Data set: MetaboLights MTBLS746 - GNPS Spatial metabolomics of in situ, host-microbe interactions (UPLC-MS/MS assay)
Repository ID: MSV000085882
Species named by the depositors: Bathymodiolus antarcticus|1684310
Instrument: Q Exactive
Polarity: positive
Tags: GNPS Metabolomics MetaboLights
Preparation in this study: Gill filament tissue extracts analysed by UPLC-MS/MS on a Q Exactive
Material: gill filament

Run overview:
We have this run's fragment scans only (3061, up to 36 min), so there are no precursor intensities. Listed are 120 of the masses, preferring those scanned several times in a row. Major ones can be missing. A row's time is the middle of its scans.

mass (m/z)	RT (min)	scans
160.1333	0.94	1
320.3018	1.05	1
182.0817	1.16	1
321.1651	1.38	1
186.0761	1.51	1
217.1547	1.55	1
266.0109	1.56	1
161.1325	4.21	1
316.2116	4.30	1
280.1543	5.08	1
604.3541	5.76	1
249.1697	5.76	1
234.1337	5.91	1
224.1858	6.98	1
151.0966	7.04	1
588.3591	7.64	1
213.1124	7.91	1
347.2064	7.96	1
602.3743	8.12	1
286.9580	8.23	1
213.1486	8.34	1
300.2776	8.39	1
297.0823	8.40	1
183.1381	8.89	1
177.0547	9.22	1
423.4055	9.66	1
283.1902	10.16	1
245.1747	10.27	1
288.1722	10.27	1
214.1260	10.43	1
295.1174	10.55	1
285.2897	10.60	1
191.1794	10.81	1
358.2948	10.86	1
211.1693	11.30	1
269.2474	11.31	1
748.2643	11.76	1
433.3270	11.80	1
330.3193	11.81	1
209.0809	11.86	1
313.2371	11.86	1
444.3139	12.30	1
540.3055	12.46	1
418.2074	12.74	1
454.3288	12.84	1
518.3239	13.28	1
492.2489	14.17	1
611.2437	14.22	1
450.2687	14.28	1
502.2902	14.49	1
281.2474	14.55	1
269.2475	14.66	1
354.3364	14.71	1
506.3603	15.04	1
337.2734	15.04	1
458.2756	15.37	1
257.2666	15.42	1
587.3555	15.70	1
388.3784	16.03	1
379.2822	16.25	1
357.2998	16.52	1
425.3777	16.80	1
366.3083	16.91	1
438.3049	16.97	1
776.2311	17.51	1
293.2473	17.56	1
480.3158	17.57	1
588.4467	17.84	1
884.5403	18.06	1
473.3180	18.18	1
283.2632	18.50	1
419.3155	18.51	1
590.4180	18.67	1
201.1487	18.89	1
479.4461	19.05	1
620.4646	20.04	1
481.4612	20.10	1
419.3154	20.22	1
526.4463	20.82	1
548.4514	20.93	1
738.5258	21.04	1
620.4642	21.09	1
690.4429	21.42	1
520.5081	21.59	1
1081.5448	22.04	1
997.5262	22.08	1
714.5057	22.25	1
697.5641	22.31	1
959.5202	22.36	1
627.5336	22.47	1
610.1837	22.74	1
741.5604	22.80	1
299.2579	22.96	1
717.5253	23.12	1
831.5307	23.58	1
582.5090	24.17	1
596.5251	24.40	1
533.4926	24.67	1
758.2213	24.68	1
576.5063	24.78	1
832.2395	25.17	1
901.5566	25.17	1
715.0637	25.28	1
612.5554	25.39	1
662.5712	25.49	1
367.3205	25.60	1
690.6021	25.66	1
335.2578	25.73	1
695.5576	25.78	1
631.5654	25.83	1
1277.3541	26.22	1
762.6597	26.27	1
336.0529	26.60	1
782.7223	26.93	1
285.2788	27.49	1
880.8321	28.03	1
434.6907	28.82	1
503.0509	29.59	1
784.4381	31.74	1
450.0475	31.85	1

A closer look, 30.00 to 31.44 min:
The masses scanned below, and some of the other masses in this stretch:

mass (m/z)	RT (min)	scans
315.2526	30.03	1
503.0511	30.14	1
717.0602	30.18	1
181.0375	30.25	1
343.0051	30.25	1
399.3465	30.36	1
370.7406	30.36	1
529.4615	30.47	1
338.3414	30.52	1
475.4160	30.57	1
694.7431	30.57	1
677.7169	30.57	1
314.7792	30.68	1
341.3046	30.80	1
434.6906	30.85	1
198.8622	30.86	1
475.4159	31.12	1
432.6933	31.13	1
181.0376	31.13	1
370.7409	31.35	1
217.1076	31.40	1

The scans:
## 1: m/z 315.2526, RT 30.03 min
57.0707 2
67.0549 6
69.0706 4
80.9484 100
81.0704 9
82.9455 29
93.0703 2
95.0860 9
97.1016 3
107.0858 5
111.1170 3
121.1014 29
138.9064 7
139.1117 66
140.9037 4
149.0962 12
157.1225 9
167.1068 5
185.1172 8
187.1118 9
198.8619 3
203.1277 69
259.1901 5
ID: Likely formula C18H34O4 ([M+H]+, ion C18H35O4+). Class: Fatty Acyls.
Annotated peaks:
  67.0549: C5H7+
  81.0704: C6H9+
  95.0860: C7H11+
  107.0858: C8H11+
  121.1014: C9H13+
  139.1117: C9H15O+
  149.0962: C10H13O+
  157.1225: C9H17O2+
  167.1068: C10H15O2+
  185.1172: C10H17O3+
  203.1277: C10H19O4+
Ranked candidates for C18H34O4 [M+H]+:
  Dibutyl sebacate, CCCCOC(=O)CCCCCCCCC(=O)OCCCC: 28%
  bis(2-methylpropyl) decanedioate, CC(C)COC(=O)CCCCCCCCC(=O)OCC(C)C: 6%
  1-O-butyl 10-O-(2-methylpropyl) decanedioate, CCCCOC(=O)CCCCCCCCC(=O)OCC(C)C: 3%
  other: 63%

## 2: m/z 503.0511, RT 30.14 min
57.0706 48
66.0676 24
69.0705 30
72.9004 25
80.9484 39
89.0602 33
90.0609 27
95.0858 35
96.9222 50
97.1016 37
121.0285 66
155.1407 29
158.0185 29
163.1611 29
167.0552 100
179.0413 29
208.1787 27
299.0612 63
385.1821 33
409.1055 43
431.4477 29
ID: By mass alone: 97.1016 C7H13+, 95.0858 C7H11+, 89.0602 C4H9O2+, 69.0705 C5H9+, 57.0706 C4H9+.

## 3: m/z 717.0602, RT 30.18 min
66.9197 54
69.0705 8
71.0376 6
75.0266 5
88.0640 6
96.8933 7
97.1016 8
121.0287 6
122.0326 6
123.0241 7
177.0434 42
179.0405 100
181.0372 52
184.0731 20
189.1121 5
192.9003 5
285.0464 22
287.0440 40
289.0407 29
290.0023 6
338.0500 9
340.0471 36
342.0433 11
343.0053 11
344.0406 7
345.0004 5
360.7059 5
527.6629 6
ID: By mass alone: 97.1016 C7H13+, 69.0705 C5H9+.

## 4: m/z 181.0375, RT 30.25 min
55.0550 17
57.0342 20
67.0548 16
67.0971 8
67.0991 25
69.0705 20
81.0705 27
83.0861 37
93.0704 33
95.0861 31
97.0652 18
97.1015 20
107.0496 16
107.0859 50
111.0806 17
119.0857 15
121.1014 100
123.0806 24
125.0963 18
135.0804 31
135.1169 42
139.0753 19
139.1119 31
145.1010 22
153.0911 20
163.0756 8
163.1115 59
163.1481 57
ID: By mass alone: 107.0496 C7H7O+, 57.0342 C3H5O+.

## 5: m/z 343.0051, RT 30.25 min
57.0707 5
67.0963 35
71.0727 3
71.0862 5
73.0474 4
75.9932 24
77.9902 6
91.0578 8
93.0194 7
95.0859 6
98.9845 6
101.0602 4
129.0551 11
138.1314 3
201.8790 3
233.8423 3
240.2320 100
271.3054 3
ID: By mass alone: 129.0551 C6H9O3+, 95.0859 C7H11+.

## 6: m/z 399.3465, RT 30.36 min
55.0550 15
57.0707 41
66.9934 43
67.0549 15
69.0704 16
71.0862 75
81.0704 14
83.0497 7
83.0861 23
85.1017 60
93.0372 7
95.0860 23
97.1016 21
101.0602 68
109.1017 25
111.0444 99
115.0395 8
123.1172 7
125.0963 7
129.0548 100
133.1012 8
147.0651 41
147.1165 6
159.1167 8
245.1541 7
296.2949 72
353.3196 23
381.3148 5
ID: Likely formula C24H46O4 ([M+H]+, ion C24H47O4+). Class: Fatty Acyls.
Annotated peaks:
  55.0550: C4H7+
  57.0707: C4H9+
  67.0549: C5H7+
  69.0704: C5H9+
  71.0862: C5H11+
  81.0704: C6H9+
  83.0497: C5H7O+
  83.0861: C6H11+
  85.1017: C6H13+
  95.0860: C7H11+
  97.1016: C7H13+
  101.0602: C5H9O2+
  109.1017: C8H13+
  111.0444: C6H7O2+
  115.0395: C5H7O3+
  123.1172: C9H15+
  125.0963: C8H13O+
  129.0548: C6H9O3+
  133.1012: C10H13+
  147.0651: C6H11O4+
  147.1165: C11H15+
  159.1167: C12H15+
Ranked candidates for C24H46O4 [M+H]+:
  bis(7-methyloctyl) hexanedioate, CC(C)CCCCCCOC(=O)CCCCC(=O)OCCCCCCC(C)C: 16%
  dinonyl hexanedioate, CCCCCCCCCOC(=O)CCCCC(=O)OCCCCCCCCC: 3%
  other: 81%

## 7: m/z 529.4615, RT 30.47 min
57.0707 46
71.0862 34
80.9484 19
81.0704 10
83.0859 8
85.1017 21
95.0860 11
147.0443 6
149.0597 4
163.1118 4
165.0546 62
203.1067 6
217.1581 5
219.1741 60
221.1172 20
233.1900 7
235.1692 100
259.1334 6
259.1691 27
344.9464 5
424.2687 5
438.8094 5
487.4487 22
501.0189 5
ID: Tentative composition C35H61O3+.
Annotated peaks:
  57.0707: C4H9+
  71.0862: C5H11+
  81.0704: C6H9+
  83.0859: C6H11+
  85.1017: C6H13+
  95.0860: C7H11+
  147.0443: C9H7O2+
  149.0597: C9H9O2+
  163.1118: C11H15O+
  165.0546: C9H9O3+
  203.1067: C13H15O2+
  219.1741: C15H23O+
  221.1172: C13H17O3+
  233.1900: C16H25O+
  235.1692: C15H23O2+
  259.1691: C17H23O2+

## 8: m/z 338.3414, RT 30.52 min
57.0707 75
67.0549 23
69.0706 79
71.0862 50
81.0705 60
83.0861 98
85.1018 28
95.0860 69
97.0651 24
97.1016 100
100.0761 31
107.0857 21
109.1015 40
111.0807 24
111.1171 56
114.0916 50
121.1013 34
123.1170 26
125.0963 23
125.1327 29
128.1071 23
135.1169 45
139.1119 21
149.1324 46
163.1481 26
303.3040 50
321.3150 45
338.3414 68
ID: Likely formula C22H43NO ([M+H]+, ion C22H44NO+). Class: Fatty Acyls.
Annotated peaks:
  57.0707: C4H9+
  67.0549: C5H7+
  69.0706: C5H9+
  71.0862: C5H11+
  81.0705: C6H9+
  83.0861: C6H11+
  85.1018: C6H13+
  95.0860: C7H11+
  97.0651: C6H9O+
  97.1016: C7H13+
  100.0761: C5H10NO+
  107.0857: C8H11+
  109.1015: C8H13+
  111.0807: C7H11O+
  111.1171: C8H15+
  114.0916: C6H12NO+
  121.1013: C9H13+
  123.1170: C9H15+
  125.0963: C8H13O+
  125.1327: C9H17+
  128.1071: C7H14NO+
  135.1169: C10H15+
  139.1119: C9H15O+
  149.1324: C11H17+
  163.1481: C12H19+
  321.3150: C22H41O+
  338.3414: C22H44NO+ (precursor)

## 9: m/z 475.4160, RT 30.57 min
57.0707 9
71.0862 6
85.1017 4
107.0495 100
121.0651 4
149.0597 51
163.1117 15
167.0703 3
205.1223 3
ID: Likely octadecyl 3-(3-tert-butyl-4-hydroxyphenyl)propanoate, CCCCCCCCCCCCCCCCCCOC(=O)CCc1ccc(O)c(C(C)(C)C)c1 or a close isomer (C31H54O3, [M+H]+). Class: Fatty Acyls.
Annotated peaks:
  57.0707: C4H9+
  71.0862: C5H11+
  107.0495: C7H7O+
  149.0597: C9H9O2+
  163.1117: C11H15O+

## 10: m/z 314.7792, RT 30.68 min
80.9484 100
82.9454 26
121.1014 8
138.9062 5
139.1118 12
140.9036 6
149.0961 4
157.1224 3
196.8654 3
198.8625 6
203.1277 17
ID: Unknown.

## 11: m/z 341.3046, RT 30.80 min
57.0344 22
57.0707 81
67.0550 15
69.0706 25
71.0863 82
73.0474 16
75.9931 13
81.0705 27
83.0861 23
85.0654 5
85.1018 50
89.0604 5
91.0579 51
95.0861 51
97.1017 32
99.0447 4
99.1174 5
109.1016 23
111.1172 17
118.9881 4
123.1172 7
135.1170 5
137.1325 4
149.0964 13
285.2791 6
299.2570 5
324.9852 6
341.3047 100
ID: Probably MG 18:0, C21H42O4, as [M+H-H2O]+.
Annotated peaks:
  57.0344: C3H5O+
  57.0707: C4H9+
  67.0550: C5H7+
  69.0706: C5H9+
  71.0863: C5H11+
  81.0705: C6H9+
  83.0861: C6H11+
  85.0654: C5H9O+
  85.1018: C6H13+
  95.0861: C7H11+
  97.1017: C7H13+
  99.0447: C5H7O2+
  99.1174: C7H15+
  109.1016: C8H13+
  111.1172: C8H15+
  123.1172: C9H15+
  135.1170: C10H15+
  137.1325: C10H17+
  149.0964: C10H13O+
  285.2791: C18H37O2+
  341.3047: C21H41O3+ (precursor)

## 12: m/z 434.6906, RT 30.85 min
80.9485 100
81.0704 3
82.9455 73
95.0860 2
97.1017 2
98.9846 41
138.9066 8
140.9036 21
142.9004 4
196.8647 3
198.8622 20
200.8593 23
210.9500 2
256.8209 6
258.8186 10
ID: Likely inorganic or metal-containing ion.

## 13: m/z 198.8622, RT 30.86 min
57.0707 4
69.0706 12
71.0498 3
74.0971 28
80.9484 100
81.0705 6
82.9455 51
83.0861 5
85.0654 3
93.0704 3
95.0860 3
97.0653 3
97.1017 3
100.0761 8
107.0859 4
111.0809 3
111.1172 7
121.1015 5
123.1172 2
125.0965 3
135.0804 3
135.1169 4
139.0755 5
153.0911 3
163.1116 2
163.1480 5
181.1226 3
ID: Unassigned.

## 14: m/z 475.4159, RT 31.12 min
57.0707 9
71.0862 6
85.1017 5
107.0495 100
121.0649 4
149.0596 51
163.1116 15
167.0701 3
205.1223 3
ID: Likely octadecyl 3-(3-tert-butyl-4-hydroxyphenyl)propanoate, CCCCCCCCCCCCCCCCCCOC(=O)CCc1ccc(O)c(C(C)(C)C)c1 or a close isomer (C31H54O3, [M+H]+). Class: Fatty Acyls.
Annotated peaks:
  57.0707: C4H9+
  71.0862: C5H11+
  85.1017: C6H13+
  107.0495: C7H7O+
  121.0649: C8H9O+
  149.0596: C9H9O2+
  163.1116: C11H15O+

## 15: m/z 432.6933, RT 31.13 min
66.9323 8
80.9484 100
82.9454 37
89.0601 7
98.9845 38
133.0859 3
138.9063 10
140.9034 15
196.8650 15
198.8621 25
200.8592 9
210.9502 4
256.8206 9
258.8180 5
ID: Likely inorganic or metal-containing ion.

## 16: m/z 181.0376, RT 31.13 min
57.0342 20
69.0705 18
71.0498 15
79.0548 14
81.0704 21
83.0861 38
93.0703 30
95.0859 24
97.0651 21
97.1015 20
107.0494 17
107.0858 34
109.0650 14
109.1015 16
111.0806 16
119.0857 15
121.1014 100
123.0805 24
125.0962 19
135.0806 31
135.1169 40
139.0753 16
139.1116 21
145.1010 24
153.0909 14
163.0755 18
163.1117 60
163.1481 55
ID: By mass alone: 107.0494 C7H7O+, 71.0498 C4H7O+, 57.0342 C3H5O+.

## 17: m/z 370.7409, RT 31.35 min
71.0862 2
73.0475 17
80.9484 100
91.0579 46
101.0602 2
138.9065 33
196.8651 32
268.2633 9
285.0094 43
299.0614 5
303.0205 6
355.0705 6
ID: Likely salt cluster ion: Cl6Na7+.

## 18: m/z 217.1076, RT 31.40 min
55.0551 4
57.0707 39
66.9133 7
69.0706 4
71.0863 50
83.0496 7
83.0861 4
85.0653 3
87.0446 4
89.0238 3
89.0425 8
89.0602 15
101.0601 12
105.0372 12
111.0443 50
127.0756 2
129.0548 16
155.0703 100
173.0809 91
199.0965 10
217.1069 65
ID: Ranked ion formulas (unconfirmed): C10H17O5+ 0.80. If C10H17O5+: peaks explained: 199.0965 C10H15O4+, 173.0809 C8H13O4+, 155.0703 C8H11O3+, 129.0548 C6H9O3+, 111.0443 C6H7O2+, 101.0601 C5H9O2+, 89.0602 C4H9O2+, 83.0861 C6H11+, 83.0496 C5H7O+, 71.0863 C5H11+, 57.0707 C4H9+, 55.0551 C4H7+.

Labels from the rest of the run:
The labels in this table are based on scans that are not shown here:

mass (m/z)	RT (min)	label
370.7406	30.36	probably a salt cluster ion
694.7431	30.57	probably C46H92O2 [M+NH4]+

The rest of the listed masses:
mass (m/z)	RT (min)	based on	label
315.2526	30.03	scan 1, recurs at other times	probably C18H34O4 [M+H]+ (perhaps background, or a peak's tail)
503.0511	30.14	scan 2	unknown
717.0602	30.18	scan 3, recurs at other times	unknown (perhaps background, or a peak's tail)
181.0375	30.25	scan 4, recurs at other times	unknown (perhaps background, or a peak's tail)
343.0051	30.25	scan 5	unknown
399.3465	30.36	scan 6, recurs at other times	probably C24H46O4 [M+H]+ (perhaps background, or a peak's tail)
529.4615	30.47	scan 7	tentatively C35H61O3+
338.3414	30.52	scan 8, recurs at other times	probably C22H43NO [M+H]+ (perhaps background, or a peak's tail)
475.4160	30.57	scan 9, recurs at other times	likely octadecyl 3-(3-tert-butyl-4-hydroxyphenyl)propanoate or an isomer, C31H54O3 [M+H]+, usually a lab contaminant (perhaps background, or a peak's tail)
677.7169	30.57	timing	probably [M+H]+ of the molecule that gives 694.7431 (C46H92O2)
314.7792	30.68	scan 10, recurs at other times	unknown (perhaps background, or a peak's tail)
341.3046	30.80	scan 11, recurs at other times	likely MG 18:0, C21H42O4 [M+H-H2O]+ (perhaps background, or a peak's tail)
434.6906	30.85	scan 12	probably an inorganic or metal-containing ion
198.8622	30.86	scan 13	unknown
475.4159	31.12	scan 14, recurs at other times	likely octadecyl 3-(3-tert-butyl-4-hydroxyphenyl)propanoate or an isomer, C31H54O3 [M+H]+, usually a lab contaminant (perhaps background, or a peak's tail)
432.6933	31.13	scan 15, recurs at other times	probably an inorganic or metal-containing ion (perhaps background, or a peak's tail)
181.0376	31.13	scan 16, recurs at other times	unknown (perhaps background, or a peak's tail)
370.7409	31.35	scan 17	probably a salt cluster ion
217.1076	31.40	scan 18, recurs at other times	unknown (perhaps background, or a peak's tail)

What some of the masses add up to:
- At 30.57 min, 2 masses probably come from one molecule, C46H92O2: 694.7431 [M+NH4]+ and 677.7169 [M+H]+.